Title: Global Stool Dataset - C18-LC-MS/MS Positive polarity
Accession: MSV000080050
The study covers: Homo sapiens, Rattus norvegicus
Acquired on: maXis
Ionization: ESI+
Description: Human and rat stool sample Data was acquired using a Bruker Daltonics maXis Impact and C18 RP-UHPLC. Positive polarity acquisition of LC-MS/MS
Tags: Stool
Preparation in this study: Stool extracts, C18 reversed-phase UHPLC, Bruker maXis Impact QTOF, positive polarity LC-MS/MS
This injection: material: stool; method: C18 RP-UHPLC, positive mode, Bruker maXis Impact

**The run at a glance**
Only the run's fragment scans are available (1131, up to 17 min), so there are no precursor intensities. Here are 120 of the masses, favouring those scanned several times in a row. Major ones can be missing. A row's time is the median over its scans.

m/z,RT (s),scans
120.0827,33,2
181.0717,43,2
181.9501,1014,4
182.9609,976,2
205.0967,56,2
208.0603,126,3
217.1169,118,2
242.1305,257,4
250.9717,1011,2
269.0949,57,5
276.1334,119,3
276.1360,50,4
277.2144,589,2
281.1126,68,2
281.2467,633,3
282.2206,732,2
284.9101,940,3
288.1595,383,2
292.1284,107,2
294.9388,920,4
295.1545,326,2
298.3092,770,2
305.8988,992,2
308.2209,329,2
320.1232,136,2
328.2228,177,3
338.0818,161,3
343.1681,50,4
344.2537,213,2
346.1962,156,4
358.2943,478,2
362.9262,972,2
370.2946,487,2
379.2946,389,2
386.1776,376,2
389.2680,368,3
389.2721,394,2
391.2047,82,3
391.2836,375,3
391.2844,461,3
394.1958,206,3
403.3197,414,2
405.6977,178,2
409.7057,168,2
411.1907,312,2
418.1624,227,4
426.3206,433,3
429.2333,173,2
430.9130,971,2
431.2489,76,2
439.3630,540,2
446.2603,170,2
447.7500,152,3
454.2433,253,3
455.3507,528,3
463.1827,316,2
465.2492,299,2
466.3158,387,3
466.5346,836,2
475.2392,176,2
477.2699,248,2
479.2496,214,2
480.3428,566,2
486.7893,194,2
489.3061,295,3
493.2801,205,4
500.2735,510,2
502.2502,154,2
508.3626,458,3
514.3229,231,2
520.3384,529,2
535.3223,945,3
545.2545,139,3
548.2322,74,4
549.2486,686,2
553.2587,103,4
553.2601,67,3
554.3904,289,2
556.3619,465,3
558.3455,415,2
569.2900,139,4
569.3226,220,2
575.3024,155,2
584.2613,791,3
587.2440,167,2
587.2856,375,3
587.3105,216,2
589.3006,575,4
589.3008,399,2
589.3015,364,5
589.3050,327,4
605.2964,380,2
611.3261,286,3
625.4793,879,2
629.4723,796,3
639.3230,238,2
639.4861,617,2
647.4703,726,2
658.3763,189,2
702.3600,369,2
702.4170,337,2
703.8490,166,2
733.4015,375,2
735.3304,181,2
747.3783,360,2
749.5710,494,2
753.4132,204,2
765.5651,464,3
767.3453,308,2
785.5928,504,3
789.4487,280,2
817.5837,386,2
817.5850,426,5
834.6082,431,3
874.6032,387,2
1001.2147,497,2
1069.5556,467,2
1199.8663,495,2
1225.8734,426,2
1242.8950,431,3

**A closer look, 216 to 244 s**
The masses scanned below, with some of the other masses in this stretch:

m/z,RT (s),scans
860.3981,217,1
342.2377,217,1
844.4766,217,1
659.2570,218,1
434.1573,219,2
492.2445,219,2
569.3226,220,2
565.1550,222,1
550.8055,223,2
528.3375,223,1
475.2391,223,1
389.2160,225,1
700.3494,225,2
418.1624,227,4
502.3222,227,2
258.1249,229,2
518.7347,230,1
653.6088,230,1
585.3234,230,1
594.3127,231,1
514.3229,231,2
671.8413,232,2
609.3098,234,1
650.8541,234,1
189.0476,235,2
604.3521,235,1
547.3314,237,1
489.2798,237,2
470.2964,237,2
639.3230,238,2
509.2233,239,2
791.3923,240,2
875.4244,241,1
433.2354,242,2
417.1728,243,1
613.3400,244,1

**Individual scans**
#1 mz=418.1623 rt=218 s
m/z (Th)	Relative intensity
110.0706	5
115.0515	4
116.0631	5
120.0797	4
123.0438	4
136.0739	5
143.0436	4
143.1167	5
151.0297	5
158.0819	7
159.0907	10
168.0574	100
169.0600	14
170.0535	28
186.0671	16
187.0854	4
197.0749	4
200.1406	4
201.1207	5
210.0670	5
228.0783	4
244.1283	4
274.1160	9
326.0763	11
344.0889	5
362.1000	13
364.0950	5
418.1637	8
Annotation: [M+H]+ of C19H28ClNO7; a weak lead is CC(NC(C)(C)C)C(OC1OC(C(=O)O)C(O)C(O)C1O)c1cccc(Cl)c1 or something close to it. Estimated probability 0.70. Class: Organooxygen compounds.
Annotated peaks:
  418.1637 precursor
  362.1000 C15H21ClNO7+ loss of C4H8
  344.0889 C15H19ClNO6+ loss of C4H10O
  228.0783 C11H15ClNO2+
  210.0670 C11H13ClNO+
  186.0671 C9H13ClNO+
  168.0574 C9H11ClN+
  151.0297 C9H8Cl+

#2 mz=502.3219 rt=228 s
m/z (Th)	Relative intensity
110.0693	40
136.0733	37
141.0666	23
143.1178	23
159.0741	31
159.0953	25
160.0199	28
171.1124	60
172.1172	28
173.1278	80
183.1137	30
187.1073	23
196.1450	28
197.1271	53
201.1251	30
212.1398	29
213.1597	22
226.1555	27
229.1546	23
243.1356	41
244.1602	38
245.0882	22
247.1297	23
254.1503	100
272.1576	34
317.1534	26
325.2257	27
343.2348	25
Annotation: C23H44N5O7+; most likely C23H43N5O7 as [M+H]+. No structure assigned. A better scan would help confirm this. Estimated probability 0.91.
Annotated peaks:
  325.2257 C21H29N2O+
  247.1297 C10H19N2O5+
  245.0882 C8H13N4O5+
  229.1546 C11H21N2O3+
  213.1597 C11H21N2O2+
  201.1251 C12H15N3+•
  197.1271 C10H17N2O2+
  187.1073 C8H15N2O3+
  173.1278 C8H17N2O2+
  171.1124 C8H15N2O2+
  143.1178 C7H15N2O+
  141.0666 C6H9N2O2+

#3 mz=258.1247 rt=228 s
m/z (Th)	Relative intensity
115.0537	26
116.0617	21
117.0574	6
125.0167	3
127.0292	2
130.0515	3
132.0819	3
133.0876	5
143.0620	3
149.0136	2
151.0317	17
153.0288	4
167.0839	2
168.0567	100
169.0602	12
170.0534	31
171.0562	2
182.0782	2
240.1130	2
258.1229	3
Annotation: C13H21ClNO2+; most likely C13H20ClNO2 as [M+H]+. No structure assigned. Estimated probability 0.93. Class: Benzene and substituted derivatives.
Candidates for C13H20ClNO2 [M+H]+, with the chance of each:
  CC(NC(C)(C)CO)C(O)c1cccc(Cl)c1 (0.39)
  other (0.61)
Annotated peaks:
  258.1229 precursor
  168.0567 C9H11ClN+ loss of C4H10O2
  116.0617 C9H8+•
  115.0537 C9H7+

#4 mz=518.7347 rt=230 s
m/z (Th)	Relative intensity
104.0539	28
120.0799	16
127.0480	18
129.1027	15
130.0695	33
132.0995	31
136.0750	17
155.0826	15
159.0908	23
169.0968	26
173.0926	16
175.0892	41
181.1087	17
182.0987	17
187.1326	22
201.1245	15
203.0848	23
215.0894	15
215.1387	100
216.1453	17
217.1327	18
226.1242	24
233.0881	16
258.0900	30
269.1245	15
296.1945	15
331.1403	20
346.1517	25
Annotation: By mass alone: 159.0908 C10H11N2+, 129.1027 C6H13N2O+, 120.0799 C8H10N+. No confident formula. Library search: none.

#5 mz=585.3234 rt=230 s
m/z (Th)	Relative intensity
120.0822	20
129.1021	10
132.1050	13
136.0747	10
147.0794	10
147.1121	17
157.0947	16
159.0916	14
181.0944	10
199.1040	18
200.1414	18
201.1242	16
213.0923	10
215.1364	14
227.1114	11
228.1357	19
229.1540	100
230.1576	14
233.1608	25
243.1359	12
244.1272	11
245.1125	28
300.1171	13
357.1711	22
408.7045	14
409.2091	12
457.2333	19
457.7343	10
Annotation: C26H45N6O9+; most likely C26H44N6O9 as [M+H]+. No structure assigned. Estimated probability 0.89. Class: Polypeptides. A better scan would help confirm this.
Annotated peaks:
  357.1711 C10H25N6O8+
  300.1171 C12H18N3O6+
  233.1608 C9H21N4O3+
  229.1540 C11H21N2O3+
  227.1114 C8H19O7+
  201.1242 C9H17N2O3+
  200.1414 C14H18N+
  199.1040 C4H15N4O5+
  159.0916 C10H11N2+
  147.1121 C6H15N2O2+
  147.0794 C10H11O+
  136.0747 C8H10NO+
  129.1021 C6H13N2O+

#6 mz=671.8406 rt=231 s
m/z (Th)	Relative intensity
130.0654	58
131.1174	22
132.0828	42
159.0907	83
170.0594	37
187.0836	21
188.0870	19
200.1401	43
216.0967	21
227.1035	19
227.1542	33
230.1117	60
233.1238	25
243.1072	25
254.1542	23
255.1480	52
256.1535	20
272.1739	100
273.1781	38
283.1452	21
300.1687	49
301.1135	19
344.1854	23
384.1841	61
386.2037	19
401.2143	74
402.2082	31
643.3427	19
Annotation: By mass alone: 159.0907 C10H11N2+, 130.0654 C9H8N+. No confident formula. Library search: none.

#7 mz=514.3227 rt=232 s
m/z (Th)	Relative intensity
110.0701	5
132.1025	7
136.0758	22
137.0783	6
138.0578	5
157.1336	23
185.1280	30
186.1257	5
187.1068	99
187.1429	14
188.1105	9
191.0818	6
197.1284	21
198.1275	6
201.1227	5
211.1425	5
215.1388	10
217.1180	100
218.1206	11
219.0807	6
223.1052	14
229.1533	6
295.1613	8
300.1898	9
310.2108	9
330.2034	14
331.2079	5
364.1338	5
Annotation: C24H44N5O7+; most likely C24H43N5O7 as [M+H]+. No structure assigned. Estimated probability 0.75.
Annotated peaks:
  310.2108 C16H28N3O3+
  300.1898 C14H26N3O4+
  295.1613 C10H23N4O6+
  229.1533 C11H21N2O3+
  219.0807 C16H11O+
  217.1180 C9H17N2O4+
  215.1388 C10H19N2O3+
  211.1425 C11H19N2O2+
  201.1227 C9H17N2O3+
  198.1275 C14H16N+
  197.1284 C10H17N2O2+
  191.0818 C10H11N2O2+
  187.1429 C9H19N2O2+
  187.1068 C8H15N2O3+
  185.1280 C9H17N2O2+
  157.1336 C8H17N2O+
  136.0758 C8H10NO+
  132.1025 C6H14NO2+
  110.0701 C5H8N3+

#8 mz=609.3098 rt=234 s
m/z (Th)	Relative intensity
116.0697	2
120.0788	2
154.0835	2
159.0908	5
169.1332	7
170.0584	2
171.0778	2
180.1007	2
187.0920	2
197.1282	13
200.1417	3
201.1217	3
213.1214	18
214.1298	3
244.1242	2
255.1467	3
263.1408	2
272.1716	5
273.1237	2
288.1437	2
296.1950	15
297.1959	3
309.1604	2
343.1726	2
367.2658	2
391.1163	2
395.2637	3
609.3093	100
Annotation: By mass alone: 159.0908 C10H11N2+, 116.0697 C5H10NO2+. No confident formula. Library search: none.

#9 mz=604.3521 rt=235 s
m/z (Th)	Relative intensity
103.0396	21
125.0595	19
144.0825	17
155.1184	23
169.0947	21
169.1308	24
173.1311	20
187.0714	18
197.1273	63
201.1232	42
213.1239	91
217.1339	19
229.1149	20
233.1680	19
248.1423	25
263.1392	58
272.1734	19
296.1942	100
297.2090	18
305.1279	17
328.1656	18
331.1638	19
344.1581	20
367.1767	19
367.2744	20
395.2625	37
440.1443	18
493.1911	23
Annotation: Tentative composition C26H54NO14+. A better scan would help confirm this. Some main peaks are unassigned, so the spectrum may be mixed.

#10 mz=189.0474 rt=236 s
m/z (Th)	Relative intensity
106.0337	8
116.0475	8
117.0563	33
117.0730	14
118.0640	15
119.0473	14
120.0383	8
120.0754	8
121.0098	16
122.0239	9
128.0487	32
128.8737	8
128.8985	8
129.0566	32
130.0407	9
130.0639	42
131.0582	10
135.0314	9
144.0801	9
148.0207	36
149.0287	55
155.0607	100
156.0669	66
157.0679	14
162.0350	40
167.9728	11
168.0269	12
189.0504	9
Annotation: Tentative composition C10H9N2S+. Estimated probability 0.65.
Annotated peaks:
  156.0669 C10H8N2+•
  155.0607 C10H7N2+ loss of H2S
  149.0287 C8H7NS+•
  148.0207 C8H6NS+ loss of C2H3N
  130.0639 C9H8N+ loss of CHNS
  129.0566 C9H7N+•
  128.0487 C9H6N+ loss of CH3NS
  121.0098 C7H5S+ loss of C3H4N2
  118.0640 C8H8N+ loss of C2HNS
  117.0563 C8H7N+•

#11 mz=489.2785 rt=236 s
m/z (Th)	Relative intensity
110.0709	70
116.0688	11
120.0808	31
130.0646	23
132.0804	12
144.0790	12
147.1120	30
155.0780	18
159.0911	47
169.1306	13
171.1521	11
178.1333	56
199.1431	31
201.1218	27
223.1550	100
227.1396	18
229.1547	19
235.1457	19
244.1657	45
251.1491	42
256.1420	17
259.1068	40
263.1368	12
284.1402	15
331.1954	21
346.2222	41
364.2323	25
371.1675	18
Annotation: By mass alone: 159.0911 C10H11N2+, 147.1120 C6H15N2O2+, 132.0804 C9H10N+, 130.0646 C9H8N+, 120.0808 C8H10N+. No confident formula. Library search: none.

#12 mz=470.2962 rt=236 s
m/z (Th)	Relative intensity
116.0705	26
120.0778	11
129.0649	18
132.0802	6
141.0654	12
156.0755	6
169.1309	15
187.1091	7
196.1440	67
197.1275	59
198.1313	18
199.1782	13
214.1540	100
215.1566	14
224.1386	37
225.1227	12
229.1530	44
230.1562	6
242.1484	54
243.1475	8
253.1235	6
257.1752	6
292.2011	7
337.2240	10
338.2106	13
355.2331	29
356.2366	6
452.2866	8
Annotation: Tentative composition C22H40N5O6+. Estimated probability 0.69.
Candidates for C22H39N5O6 [M+H]+, with the chance of each:
  Gln-Leu-Leu-Pro, CC(C)CC(NC(=O)C(N)CCC(N)=O)C(=O)NC(CC(C)C)C(=O)N1CCCC1C(=O)O (0.17)
  other (0.83)
Annotated peaks:
  452.2866 C22H38N5O5+ loss of H2O
  355.2331 C17H31N4O4+
  338.2106 C20H26N4O+•
  292.2011 C16H26N3O2+
  243.1475 C15H19N2O+
  242.1484 C11H20N3O3+
  229.1530 C11H21N2O3+
  225.1227 C11H17N2O3+
  224.1386 C11H18N3O2+
  214.1540 C10H20N3O2+
  197.1275 C10H17N2O2+
  196.1440 C10H18N3O+
  156.0755 C6H10N3O2+
  141.0654 C6H9N2O2+
  132.0802 C9H10N+
  129.0649 C5H9N2O2+
  116.0705 C5H10NO2+

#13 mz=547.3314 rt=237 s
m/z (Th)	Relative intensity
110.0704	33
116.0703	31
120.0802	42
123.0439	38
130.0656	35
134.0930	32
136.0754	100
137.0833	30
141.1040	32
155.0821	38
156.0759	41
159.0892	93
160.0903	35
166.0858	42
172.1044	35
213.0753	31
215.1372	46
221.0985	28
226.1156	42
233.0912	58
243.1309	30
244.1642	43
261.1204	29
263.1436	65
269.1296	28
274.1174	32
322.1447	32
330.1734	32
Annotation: By mass alone: 156.0759 C6H10N3O2+, 130.0656 C9H8N+, 120.0802 C8H10N+, 116.0703 C5H10NO2+, 110.0704 C5H8N3+. No confident formula. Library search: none.

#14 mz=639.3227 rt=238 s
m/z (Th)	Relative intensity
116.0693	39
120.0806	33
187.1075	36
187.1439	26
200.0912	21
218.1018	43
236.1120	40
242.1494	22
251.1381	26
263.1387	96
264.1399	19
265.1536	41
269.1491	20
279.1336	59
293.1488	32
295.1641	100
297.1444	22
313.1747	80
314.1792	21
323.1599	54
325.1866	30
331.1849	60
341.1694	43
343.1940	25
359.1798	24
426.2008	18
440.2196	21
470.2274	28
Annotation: Tentative composition C30H47N4O11+. Estimated probability 0.64.
Candidates for C30H46N4O11 [M+H]+, with the chance of each:
  CC(C)CC(NC(=O)C(NCC(=O)C(O)C(O)C(O)CO)C(C)O)C(=O)NC(Cc1ccccc1)C(=O)N1CCCC1C(=O)O (in silico) (0.14)
  other (0.86)
Annotated peaks:
  440.2196 C17H34N3O10+
  359.1798 C16H27N2O7+
  343.1940 C14H31O9+
  341.1694 C16H25N2O6+
  331.1849 C15H27N2O6+
  323.1599 C16H23N2O5+
  313.1747 C15H25N2O5+
  297.1444 C14H21N2O5+
  295.1641 C15H23N2O4+
  293.1488 C15H21N2O4+
  279.1336 C14H19N2O4+
  269.1491 C13H21N2O4+
  265.1536 C14H21N2O3+
  263.1387 C14H19N2O3+
  251.1381 C13H19N2O3+
  242.1494 C11H20N3O3+
  236.1120 C9H18NO6+
  218.1018 C9H16NO5+
  200.0912 C9H14NO4+
  187.1439 C9H19N2O2+
  187.1075 C8H15N2O3+
  120.0806 C8H10N+
  116.0693 C5H10NO2+

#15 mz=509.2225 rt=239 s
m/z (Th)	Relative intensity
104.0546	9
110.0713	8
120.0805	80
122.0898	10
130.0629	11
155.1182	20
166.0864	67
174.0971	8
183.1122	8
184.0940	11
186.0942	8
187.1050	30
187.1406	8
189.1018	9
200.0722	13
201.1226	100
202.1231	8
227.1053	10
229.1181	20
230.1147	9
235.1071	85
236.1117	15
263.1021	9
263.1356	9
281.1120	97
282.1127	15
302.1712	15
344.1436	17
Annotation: By mass alone: 155.1182 C8H15N2O+, 120.0805 C8H10N+. No confident formula. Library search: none.

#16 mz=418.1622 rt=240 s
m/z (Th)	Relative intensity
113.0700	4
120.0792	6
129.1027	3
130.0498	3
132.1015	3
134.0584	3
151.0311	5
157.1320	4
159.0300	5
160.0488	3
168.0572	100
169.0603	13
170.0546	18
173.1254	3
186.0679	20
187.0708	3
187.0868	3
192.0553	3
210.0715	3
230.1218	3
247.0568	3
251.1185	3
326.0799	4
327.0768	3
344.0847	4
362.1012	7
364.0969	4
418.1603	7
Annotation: [M+H]+ of C19H28ClNO7; probably CC(NC(C)(C)C)C(OC1OC(C(=O)O)C(O)C(O)C1O)c1cccc(Cl)c1 or a near isomer. Estimated probability 0.71. Class: Organooxygen compounds.
Annotated peaks:
  418.1603 precursor
  362.1012 C15H21ClNO7+ loss of C4H8
  186.0679 C9H13ClNO+
  168.0572 C9H11ClN+
  151.0311 C9H8Cl+

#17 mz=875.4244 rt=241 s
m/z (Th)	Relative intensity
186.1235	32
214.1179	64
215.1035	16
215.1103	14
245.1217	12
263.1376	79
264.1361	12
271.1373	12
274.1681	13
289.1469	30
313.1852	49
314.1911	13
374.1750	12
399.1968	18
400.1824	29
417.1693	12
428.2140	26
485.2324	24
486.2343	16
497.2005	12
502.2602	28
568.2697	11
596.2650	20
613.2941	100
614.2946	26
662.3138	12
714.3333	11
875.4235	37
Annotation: Tentative composition C39H59N10O13+. Estimated probability 0.58.
Annotated peaks:
  875.4235 precursor
  274.1681 C16H22N2O2+•
  263.1376 C14H19N2O3+
  214.1179 C9H16N3O3+
  186.1235 C8H16N3O2+

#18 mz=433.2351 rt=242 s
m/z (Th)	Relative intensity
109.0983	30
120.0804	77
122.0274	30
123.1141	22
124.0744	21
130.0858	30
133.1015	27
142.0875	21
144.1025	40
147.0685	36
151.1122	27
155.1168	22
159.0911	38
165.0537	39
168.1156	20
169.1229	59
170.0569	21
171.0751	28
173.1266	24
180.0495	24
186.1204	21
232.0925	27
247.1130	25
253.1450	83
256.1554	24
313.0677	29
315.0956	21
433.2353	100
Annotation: Tentative composition C20H37N2O6S+. A better scan would help confirm this. Estimated probability 0.70.
Annotated peaks:
  433.2353 precursor
  253.1450 C11H25O4S+
  180.0495 C5H10NO6+
  171.0751 C7H11N2O3+
  170.0569 C8H10O4+•
  169.1229 C10H17O2+
  165.0537 C9H9O3+
  159.0911 C10H11N2+
  155.1168 C8H15N2O+
  151.1122 C10H15O+
  147.0685 C9H9NO+•
  144.1025 C7H14NO2+
  133.1015 C10H13+
  130.0858 C6H12NO2+
  124.0744 C7H10NO+
  122.0274 C3H8NO2S+
  120.0804 C8H10N+

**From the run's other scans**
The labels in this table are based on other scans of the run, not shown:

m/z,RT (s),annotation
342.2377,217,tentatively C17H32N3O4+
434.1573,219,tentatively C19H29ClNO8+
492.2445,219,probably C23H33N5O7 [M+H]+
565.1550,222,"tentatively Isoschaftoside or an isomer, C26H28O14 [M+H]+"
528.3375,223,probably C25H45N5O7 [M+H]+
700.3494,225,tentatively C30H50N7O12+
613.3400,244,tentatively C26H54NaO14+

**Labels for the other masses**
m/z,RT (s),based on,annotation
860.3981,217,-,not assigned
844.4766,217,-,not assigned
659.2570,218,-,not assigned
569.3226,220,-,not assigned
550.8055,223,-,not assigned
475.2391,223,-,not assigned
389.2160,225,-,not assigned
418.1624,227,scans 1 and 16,"likely CC(NC(C)(C)C)C(OC1OC(C(=O)O)C(O)C(O)C1O)c1cccc(Cl)c1 or an isomer, C19H28ClNO7 [M+H]+"
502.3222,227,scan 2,probably C23H43N5O7 [M+H]+
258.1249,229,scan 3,probably C13H20ClNO2 [M+H]+
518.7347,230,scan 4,not assigned
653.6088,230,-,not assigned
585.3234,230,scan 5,probably C26H44N6O9 [M+H]+
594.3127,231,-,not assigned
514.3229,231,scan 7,probably C24H43N5O7 [M+H]+
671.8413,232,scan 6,not assigned
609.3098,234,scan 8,not assigned
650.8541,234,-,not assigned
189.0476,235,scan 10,tentatively C10H9N2S+
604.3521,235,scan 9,tentatively C26H54NO14+ (the spectrum may be mixed)
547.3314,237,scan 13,not assigned
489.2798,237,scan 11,not assigned
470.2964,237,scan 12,tentatively C22H40N5O6+
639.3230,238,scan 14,tentatively C30H47N4O11+
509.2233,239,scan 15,not assigned
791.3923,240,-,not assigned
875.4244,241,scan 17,tentatively C39H59N10O13+
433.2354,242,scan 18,tentatively C20H37N2O6S+
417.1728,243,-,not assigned